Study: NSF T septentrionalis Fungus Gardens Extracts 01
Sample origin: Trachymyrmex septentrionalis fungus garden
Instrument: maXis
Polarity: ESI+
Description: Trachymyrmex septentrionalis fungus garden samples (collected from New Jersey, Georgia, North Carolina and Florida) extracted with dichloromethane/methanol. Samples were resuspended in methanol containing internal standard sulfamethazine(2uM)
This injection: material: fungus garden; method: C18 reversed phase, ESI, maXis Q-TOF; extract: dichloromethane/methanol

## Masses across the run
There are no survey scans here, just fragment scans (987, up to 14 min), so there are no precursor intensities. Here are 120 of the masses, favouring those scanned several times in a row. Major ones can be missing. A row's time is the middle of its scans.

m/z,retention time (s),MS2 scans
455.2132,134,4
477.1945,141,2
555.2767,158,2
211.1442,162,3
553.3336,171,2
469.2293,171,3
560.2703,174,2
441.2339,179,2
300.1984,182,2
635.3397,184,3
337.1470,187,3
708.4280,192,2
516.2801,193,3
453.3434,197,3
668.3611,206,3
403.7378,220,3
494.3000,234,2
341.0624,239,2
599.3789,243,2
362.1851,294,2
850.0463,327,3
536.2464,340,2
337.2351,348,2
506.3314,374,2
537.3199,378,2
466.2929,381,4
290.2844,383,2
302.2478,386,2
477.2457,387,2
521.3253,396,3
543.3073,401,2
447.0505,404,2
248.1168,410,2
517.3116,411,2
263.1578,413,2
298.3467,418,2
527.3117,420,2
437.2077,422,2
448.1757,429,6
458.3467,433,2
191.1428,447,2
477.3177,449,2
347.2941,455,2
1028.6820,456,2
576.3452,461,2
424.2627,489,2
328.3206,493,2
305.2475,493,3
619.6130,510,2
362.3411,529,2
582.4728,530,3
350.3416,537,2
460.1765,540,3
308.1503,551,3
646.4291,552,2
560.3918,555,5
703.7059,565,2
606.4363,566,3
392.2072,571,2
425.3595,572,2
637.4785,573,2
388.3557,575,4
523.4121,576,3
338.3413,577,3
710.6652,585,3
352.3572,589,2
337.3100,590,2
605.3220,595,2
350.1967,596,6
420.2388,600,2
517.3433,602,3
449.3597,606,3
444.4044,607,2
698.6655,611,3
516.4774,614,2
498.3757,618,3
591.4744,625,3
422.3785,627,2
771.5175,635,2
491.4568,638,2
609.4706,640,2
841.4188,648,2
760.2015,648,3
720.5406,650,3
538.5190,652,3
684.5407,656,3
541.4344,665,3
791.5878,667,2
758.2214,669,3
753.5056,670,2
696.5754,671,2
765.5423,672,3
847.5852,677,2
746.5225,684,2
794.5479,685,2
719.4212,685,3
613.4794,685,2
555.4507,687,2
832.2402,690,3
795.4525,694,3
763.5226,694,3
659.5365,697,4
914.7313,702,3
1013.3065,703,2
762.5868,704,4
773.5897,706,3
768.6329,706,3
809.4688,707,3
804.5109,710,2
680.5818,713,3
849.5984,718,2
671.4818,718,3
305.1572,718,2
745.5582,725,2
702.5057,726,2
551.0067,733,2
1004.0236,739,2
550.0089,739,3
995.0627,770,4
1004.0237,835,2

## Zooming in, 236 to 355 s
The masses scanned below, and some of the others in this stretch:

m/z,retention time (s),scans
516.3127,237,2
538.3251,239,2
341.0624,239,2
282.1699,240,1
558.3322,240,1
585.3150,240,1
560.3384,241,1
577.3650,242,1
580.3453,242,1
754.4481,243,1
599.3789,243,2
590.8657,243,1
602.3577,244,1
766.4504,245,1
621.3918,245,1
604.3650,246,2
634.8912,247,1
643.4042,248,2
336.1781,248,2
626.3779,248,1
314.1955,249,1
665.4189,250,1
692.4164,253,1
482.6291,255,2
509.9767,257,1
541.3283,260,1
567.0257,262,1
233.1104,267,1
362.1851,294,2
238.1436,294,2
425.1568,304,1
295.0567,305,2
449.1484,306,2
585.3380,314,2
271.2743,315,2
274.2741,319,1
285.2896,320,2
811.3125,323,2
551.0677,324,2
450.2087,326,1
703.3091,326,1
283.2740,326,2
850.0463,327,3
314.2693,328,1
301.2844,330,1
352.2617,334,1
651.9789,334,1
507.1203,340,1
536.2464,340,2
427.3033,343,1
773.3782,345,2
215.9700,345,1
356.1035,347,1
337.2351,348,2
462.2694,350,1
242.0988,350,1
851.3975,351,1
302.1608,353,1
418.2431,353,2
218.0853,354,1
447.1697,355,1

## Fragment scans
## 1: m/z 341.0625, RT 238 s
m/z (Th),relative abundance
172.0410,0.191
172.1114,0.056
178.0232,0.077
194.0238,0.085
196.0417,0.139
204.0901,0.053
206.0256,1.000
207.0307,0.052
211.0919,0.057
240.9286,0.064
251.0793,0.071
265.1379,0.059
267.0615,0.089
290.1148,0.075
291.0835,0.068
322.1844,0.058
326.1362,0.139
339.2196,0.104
Tentative composition C14H17N2O4S2+. This scan alone may not settle the call.

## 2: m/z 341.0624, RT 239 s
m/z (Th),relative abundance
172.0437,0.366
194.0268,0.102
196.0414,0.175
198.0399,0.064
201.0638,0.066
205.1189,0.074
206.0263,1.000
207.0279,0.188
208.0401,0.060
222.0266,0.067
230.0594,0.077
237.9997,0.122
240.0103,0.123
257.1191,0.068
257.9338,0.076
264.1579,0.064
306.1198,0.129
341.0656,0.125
Likely formula C14H16N2O4S2 ([M+H]+, ion C14H17N2O4S2+). Estimated probability 0.82.
Ranked candidates for C14H16N2O4S2 [M+H]+:
- N-(1,1-dioxothiolan-3-yl)-2-methylquinoline-8-sulfonamide, Cc1ccc2cccc(S(=O)(=O)NC3CCS(=O)(=O)C3)c2n1 0.12
- CC1(C(=O)O)CSC(C2CSC(c3ccc(O)cc3O)=N2)N1 (in silico) 0.03
- none of these 0.85
Fragment ions:
- 341.0656 = C14H17N2O4S2+ (precursor)
- 237.9997 = C10H8NO2S2+
- 206.0263 = C10H8NO2S+
- 198.0399 = C9H12NS2+
- 194.0268 = C9H8NO2S+

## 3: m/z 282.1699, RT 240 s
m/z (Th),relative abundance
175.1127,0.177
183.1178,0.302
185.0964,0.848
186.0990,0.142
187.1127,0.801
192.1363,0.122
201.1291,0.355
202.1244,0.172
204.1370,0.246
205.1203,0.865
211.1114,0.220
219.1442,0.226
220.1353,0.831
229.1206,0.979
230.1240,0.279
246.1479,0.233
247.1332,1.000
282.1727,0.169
Composition C15H24NO4+; not identified further. This scan alone may not settle the call.

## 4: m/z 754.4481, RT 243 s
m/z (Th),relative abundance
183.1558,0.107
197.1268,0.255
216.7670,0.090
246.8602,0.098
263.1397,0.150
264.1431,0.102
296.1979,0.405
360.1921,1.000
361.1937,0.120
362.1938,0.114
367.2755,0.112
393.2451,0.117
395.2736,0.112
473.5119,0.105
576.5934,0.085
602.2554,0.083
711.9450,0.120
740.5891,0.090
Likely formula C39H59N7O8 ([M+H]+, ion C39H60N7O8+). This scan alone may not settle the call. Estimated probability 0.73.
Ranked candidates for C39H59N7O8 [M+H]+:
- CC(C)C(N)C(=O)N1CCCC1C(=O)NC(C(=O)NC(C(=O)N1CCCC1C(=O)N1CCCC1C(=O)NC(Cc1ccccc1)C(=O)O)C(C)C)C(C)C (in silico) 0.14
- none of these 0.86
Fragment ions:
- 393.2451 = C15H33N6O6+
- 367.2755 = C24H35N2O+
- 264.1431 = C11H22NO6+
- 263.1397 = C14H19N2O3+
- 197.1268 = C8H15N5O+•

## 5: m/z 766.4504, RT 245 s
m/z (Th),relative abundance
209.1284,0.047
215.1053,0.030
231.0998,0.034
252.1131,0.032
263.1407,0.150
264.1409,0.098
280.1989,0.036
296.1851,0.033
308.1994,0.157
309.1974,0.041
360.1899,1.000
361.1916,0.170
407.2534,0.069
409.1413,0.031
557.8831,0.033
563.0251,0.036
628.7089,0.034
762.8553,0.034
Tentative composition C40H60N7O8+. This scan alone may not settle the call. Estimated probability 0.73.
Fragment ions:
- 264.1409 = C7H18N7O4+
- 263.1407 = C17H17N3+•
- 209.1284 = C11H17N2O2+

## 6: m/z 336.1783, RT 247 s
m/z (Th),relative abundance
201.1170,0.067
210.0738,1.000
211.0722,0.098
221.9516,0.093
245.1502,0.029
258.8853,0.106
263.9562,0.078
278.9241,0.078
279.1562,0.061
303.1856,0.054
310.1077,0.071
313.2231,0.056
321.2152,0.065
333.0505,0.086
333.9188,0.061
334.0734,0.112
Tentative composition C16H27NNaO5+. This ion alone may not settle the call. Estimated probability 0.88.
Fragment ions:
- 279.1562 = C14H24NaO4+ (loss of C2H3NO)
- 210.0738 = C8H13NNaO4+

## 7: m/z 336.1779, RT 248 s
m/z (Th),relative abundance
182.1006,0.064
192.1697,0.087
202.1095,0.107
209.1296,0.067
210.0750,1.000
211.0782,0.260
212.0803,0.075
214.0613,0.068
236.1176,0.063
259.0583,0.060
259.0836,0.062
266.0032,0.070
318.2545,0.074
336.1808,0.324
Tentative composition C16H27NNaO5+. This ion alone may not settle the call. Estimated probability 0.88.
Fragment ions:
- 336.1808 = C16H27NNaO5+ (precursor)
- 210.0750 = C10H12NO4+

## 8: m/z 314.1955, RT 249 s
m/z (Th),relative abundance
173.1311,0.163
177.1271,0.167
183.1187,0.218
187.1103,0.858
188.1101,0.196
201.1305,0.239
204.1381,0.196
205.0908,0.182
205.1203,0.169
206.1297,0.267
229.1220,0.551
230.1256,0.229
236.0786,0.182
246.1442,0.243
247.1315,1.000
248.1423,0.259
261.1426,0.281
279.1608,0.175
Likely formula C16H24O5 ([M+NH4]+, ion C16H28NO5+).

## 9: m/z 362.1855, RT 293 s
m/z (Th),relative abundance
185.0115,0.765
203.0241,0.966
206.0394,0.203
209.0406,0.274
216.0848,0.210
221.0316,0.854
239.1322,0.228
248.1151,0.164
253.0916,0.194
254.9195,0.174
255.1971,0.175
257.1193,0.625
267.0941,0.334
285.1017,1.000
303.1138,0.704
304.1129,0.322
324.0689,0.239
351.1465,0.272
Tentative composition C22H24N3O2+. Some main peaks are unassigned, so the spectrum may be mixed.

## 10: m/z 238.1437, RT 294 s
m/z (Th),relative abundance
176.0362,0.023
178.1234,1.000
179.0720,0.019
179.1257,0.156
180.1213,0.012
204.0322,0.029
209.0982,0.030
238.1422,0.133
Likely formula C13H19NO3 ([M+H]+, ion C13H20NO3+). This scan alone may not settle the call. Estimated probability 0.83.
Fragment ions:
- 238.1422 = C13H20NO3+ (precursor)
- 178.1234 = C11H16NO+ (loss of C2H4O2)

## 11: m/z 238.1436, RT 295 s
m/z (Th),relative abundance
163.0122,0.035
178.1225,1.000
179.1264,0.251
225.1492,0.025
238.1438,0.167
Likely formula C13H19NO3 ([M+H]+, ion C13H20NO3+). Estimated probability 0.88.
Fragment ions:
- 238.1438 = C13H20NO3+ (precursor)
- 178.1225 = C11H16NO+ (loss of C2H4O2)

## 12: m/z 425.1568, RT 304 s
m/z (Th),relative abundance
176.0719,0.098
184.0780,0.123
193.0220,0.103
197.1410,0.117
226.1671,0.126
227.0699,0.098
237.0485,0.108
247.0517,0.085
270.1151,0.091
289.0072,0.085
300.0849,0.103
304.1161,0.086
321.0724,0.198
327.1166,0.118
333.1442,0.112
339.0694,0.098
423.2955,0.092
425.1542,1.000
Tentative composition C22H26NaO7+. This scan alone may not settle the call.

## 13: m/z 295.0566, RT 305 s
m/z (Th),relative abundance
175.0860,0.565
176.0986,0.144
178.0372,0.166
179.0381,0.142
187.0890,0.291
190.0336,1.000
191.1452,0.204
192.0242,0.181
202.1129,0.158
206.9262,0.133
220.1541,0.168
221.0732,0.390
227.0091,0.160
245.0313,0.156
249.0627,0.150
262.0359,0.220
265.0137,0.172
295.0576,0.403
Tentative composition C13H15N2O2S2+.

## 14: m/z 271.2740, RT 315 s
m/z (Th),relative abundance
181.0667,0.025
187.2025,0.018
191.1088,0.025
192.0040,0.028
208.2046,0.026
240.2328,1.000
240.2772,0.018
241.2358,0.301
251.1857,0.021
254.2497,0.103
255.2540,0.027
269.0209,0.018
Tentatively N-[3-(methylamino)propyl]dodecanamide, CCCCCCCCCCCC(=O)NCCCNC or a related isomer (C16H34N2O, [M+H]+). This scan alone may not settle the call. Estimated probability 0.61.
Fragment ions:
- 240.2328 = C15H30NO+ (loss of CH5N)

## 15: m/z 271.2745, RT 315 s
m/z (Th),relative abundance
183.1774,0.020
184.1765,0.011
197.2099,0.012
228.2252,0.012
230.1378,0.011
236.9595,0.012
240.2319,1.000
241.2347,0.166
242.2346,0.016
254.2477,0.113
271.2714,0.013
Likely formula C16H34N2O ([M+H]+, ion C16H35N2O+). Estimated probability 1.00.
Fragment ions:
- 271.2714 = C16H35N2O+ (precursor)
- 254.2477 = C16H32NO+ (loss of NH3)
- 240.2319 = C15H30NO+ (loss of CH5N)

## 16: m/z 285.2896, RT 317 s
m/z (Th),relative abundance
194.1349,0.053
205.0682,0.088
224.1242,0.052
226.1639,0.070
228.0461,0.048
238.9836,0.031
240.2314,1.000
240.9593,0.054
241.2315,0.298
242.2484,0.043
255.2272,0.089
Tentative composition C17H37N2O+. Estimated probability 0.69.
Ranked candidates for C17H36N2O [M+H]+:
- N-[3-(Dimethylamino)propyl]dodecanamide, CCCCCCCCCCCC(=O)NCCCN(C)C 0.44
- N-[2-(dimethylamino)ethyl]tridecanamide, CCCCCCCCCCCCC(=O)NCCN(C)C 0.05
- none of these 0.51
Fragment ions:
- 242.2484 = C15H32NO+ (loss of C2H5N)
- 240.2314 = C15H30NO+ (loss of C2H7N)

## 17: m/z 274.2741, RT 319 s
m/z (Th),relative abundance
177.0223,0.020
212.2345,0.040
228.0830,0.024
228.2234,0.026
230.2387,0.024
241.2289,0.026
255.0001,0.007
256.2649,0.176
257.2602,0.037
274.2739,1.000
Composition C16H36NO2+; not identified further. This scan alone may not settle the call.

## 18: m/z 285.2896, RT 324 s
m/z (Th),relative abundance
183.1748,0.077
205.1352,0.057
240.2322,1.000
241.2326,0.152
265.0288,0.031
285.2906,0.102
Likely formula C17H36N2O ([M+H]+, ion C17H37N2O+). Estimated probability 0.82.
Ranked candidates for C17H36N2O [M+H]+:
- N-[3-(Dimethylamino)propyl]dodecanamide, CCCCCCCCCCCC(=O)NCCCN(C)C 0.34
- N-[2-(dimethylamino)ethyl]tridecanamide, CCCCCCCCCCCCC(=O)NCCN(C)C 0.06
- N-[3-(ethylamino)propyl]dodecanamide, CCCCCCCCCCCC(=O)NCCCNCC 0.04
- none of these 0.56
Fragment ions:
- 285.2906 = C17H37N2O+ (precursor)
- 240.2322 = C15H30NO+ (loss of C2H7N)
- 183.1748 = C12H23O+

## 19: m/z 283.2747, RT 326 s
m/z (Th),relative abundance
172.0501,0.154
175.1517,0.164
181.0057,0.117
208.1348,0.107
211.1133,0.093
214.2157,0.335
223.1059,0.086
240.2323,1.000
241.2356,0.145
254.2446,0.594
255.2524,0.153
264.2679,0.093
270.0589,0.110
Tentative composition C17H35N2O+. This scan alone may not settle the call. Some main peaks are unassigned, so the spectrum may be mixed.

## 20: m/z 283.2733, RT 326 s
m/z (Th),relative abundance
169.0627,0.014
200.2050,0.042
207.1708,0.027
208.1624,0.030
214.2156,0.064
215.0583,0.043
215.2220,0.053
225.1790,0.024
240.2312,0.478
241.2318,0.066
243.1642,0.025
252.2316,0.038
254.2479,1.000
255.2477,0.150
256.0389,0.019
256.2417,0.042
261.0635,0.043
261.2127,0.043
Likely formula C17H34N2O ([M+H]+, ion C17H35N2O+). This scan alone may not settle the call. Estimated probability 0.76.
Fragment ions:
- 254.2479 = C16H32NO+ (loss of CH3N)
- 240.2312 = C15H30NO+ (loss of C2H5N)
- 214.2156 = C13H28NO+ (loss of C4H7N)

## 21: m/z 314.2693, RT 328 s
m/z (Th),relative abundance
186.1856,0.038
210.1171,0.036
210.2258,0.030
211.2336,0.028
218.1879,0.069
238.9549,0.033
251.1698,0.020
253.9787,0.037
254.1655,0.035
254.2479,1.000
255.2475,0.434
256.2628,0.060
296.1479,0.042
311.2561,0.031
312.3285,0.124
Tentative composition C18H36NO3+. Estimated probability 0.86.
Fragment ions:
- 256.2628 = C16H34NO+ (loss of C2H2O2)
- 254.2479 = C16H32NO+ (loss of C2H4O2)

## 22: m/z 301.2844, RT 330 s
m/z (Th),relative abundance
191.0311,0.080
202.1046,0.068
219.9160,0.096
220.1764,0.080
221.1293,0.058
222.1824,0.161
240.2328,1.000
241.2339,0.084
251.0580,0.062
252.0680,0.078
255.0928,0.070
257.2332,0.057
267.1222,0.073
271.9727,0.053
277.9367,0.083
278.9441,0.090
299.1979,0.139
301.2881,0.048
Tentatively lauramidopropyl dimethylamine oxide, CCCCCCCCCCCC(=O)NCCC[N+](C)(C)[O-] or a related isomer (C17H36N2O2, [M+H]+). Estimated probability 0.70. Likely class: Fatty Acyls. This scan alone may not settle the call.
Fragment ions:
- 301.2881 = C17H37N2O2+ (precursor)
- 240.2328 = C15H30NO+ (loss of C2H7NO)

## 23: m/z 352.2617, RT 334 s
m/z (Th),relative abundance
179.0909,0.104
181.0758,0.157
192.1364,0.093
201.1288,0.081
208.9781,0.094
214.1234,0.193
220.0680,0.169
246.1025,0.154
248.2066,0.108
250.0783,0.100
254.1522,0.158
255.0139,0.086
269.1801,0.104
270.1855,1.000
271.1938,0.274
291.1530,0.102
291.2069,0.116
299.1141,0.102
Tentative formulas, best first: C24H34NO+ 0.16. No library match.

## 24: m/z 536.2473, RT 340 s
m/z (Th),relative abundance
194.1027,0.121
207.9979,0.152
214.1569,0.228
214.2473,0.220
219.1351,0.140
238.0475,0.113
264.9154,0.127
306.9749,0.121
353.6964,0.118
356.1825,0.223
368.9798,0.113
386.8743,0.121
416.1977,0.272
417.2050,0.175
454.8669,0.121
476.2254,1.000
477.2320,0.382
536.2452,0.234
Tentative composition C25H39NNaO10+. This scan alone may not settle the call. Estimated probability 0.78.
Fragment ions:
- 536.2452 = C25H39NNaO10+ (precursor)
- 477.2320 = C23H36NNaO8+•
- 476.2254 = C23H35NNaO8+ (loss of C2H4O2)
- 356.1825 = C19H27NNaO4+
- 219.1351 = C12H20NaO2+
- 214.1569 = C13H21NNa+
- 207.9979 = C7H5NaO6+•
- 194.1027 = C7H16NO5+

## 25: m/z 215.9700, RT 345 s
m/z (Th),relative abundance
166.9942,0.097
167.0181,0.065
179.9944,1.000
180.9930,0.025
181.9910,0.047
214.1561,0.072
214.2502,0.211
Likely formula C8H6ClNS2 ([M+H]+, ion C8H7ClNS2+). This scan alone may not settle the call. Estimated probability 0.93.
Ranked candidates for C8H6ClNS2 [M+H]+:
- 2-(chloromethylsulfanyl)-1,3-benzothiazole, ClCSc1nc2ccccc2s1 0.25
- 3-(chloromethyl)-1,3-benzothiazole-2-thione, S=c1sc2ccccc2n1CCl 0.08
- none of these 0.67
Fragment ions:
- 179.9944 = C8H6NS2+ (loss of HCl)

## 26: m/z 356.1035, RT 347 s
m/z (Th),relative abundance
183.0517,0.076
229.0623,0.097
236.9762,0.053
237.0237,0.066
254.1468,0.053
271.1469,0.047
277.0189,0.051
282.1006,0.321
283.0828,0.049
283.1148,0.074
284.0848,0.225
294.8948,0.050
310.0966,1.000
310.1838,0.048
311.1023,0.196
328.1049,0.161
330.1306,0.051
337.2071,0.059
Tentatively Pityriacitrin B, O=C(O)c1cc2c([nH]c3ccccc32)c(C(=O)c2c[nH]c3ccccc23)n1 (C21H13N3O3, [M+H]+). This scan alone may not settle the call. Estimated probability 0.63.
Ranked candidates for C21H13N3O3 [M+H]+:
- Pityriacitrin B, O=C(O)c1cc2c([nH]c3ccccc32)c(C(=O)c2c[nH]c3ccccc23)n1 0.63
- none of these 0.37
Fragment ions:
- 310.0966 = C20H12N3O+ (loss of CH2O2)

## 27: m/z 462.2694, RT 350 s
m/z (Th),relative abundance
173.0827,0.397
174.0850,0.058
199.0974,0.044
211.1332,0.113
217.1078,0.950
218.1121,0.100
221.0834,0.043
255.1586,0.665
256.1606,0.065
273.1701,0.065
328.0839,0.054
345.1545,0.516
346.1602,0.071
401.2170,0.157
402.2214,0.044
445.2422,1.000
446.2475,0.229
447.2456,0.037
Composition C22H40NO9+; not identified further. Estimated probability 0.96.
Fragment ions:
- 445.2422 = C22H37O9+ (loss of NH3)
- 401.2170 = C20H33O8+ (loss of C2H7NO)
- 345.1545 = C16H25O8+
- 273.1701 = C14H25O5+
- 255.1586 = C14H23O4+
- 217.1078 = C10H17O5+
- 211.1332 = C12H19O3+
- 173.0827 = C11H11NO+•

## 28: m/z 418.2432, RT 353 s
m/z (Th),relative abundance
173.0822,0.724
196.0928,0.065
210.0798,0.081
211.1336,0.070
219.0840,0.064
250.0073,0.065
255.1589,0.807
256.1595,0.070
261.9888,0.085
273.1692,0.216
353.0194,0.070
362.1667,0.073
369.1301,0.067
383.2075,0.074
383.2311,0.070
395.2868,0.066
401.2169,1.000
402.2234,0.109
Tentative composition C20H36NO8+. This scan alone may not settle the call. Estimated probability 0.74.
Fragment ions:
- 402.2234 = C20H34O8+•
- 401.2169 = C20H33O8+ (loss of NH3)
- 383.2075 = C20H31O7+ (loss of H2O + NH3)
- 273.1692 = C14H25O5+
- 255.1589 = C14H23O4+
- 211.1336 = C12H19O3+

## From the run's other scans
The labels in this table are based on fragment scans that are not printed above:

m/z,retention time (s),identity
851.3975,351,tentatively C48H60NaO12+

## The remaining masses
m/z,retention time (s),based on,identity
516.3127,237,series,"probably an ethoxylated polymer, one of a series 44.026 Da apart in neutral mass"
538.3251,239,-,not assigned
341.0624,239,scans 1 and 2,probably C14H16N2O4S2 [M+H]+
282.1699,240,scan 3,probably C15H24NO4+
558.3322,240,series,"probably an ethoxylated polymer, one of a series 44.026 Da apart in neutral mass"
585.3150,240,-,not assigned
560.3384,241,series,"probably an ethoxylated polymer, one of a series 44.026 Da apart in neutral mass"
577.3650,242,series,"probably an ethoxylated polymer, one of a series 44.026 Da apart in neutral mass"
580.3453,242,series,"probably an ethoxylated polymer, one of a series 44.026 Da apart in neutral mass"
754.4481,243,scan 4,probably C39H59N7O8 [M+H]+
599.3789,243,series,"probably an ethoxylated polymer, one of a series 44.026 Da apart in neutral mass"
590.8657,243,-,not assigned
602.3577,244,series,"probably an ethoxylated polymer, one of a series 44.026 Da apart in neutral mass"
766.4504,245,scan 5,tentatively C40H60N7O8+
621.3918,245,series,"probably an ethoxylated polymer, one of a series 44.026 Da apart in neutral mass"
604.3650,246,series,"probably an ethoxylated polymer, one of a series 44.026 Da apart in neutral mass"
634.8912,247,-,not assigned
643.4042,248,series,"probably an ethoxylated polymer, one of a series 44.026 Da apart in neutral mass"
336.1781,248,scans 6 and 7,tentatively C16H27NNaO5+
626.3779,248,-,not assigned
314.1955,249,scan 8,probably C16H24O5 [M+NH4]+
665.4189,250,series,"probably an ethoxylated polymer, one of a series 44.026 Da apart in neutral mass"
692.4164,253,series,"probably an ethoxylated polymer, one of a series 44.026 Da apart in neutral mass"
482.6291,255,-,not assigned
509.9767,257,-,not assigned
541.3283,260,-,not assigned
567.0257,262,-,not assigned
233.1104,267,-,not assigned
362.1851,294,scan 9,tentatively C22H24N3O2+ (the spectrum may be mixed)
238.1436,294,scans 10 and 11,probably C13H19NO3 [M+H]+
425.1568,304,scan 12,tentatively C22H26NaO7+
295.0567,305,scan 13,tentatively C13H15N2O2S2+
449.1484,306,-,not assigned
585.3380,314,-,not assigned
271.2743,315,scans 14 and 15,"tentatively N-[3-(methylamino)propyl]dodecanamide or an isomer, C16H34N2O [M+H]+, usually a lab contaminant"
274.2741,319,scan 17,probably C16H36NO2+
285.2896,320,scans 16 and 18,probably C17H36N2O [M+H]+
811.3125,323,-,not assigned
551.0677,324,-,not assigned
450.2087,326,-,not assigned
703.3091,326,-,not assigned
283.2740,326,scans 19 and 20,probably C17H34N2O [M+H]+
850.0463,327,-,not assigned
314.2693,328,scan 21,tentatively C18H36NO3+
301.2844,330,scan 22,"tentatively lauramidopropyl dimethylamine oxide or an isomer, C17H36N2O2 [M+H]+, usually a lab contaminant"
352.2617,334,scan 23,not assigned
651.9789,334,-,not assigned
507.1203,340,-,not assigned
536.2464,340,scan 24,tentatively C25H39NNaO10+
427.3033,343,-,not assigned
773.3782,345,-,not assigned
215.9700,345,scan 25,probably C8H6ClNS2 [M+H]+
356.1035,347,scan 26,"tentatively Pityriacitrin B, C21H13N3O3 [M+H]+"
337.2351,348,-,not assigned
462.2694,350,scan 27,C22H40NO9+
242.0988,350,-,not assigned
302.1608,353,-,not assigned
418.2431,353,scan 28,tentatively C20H36NO8+
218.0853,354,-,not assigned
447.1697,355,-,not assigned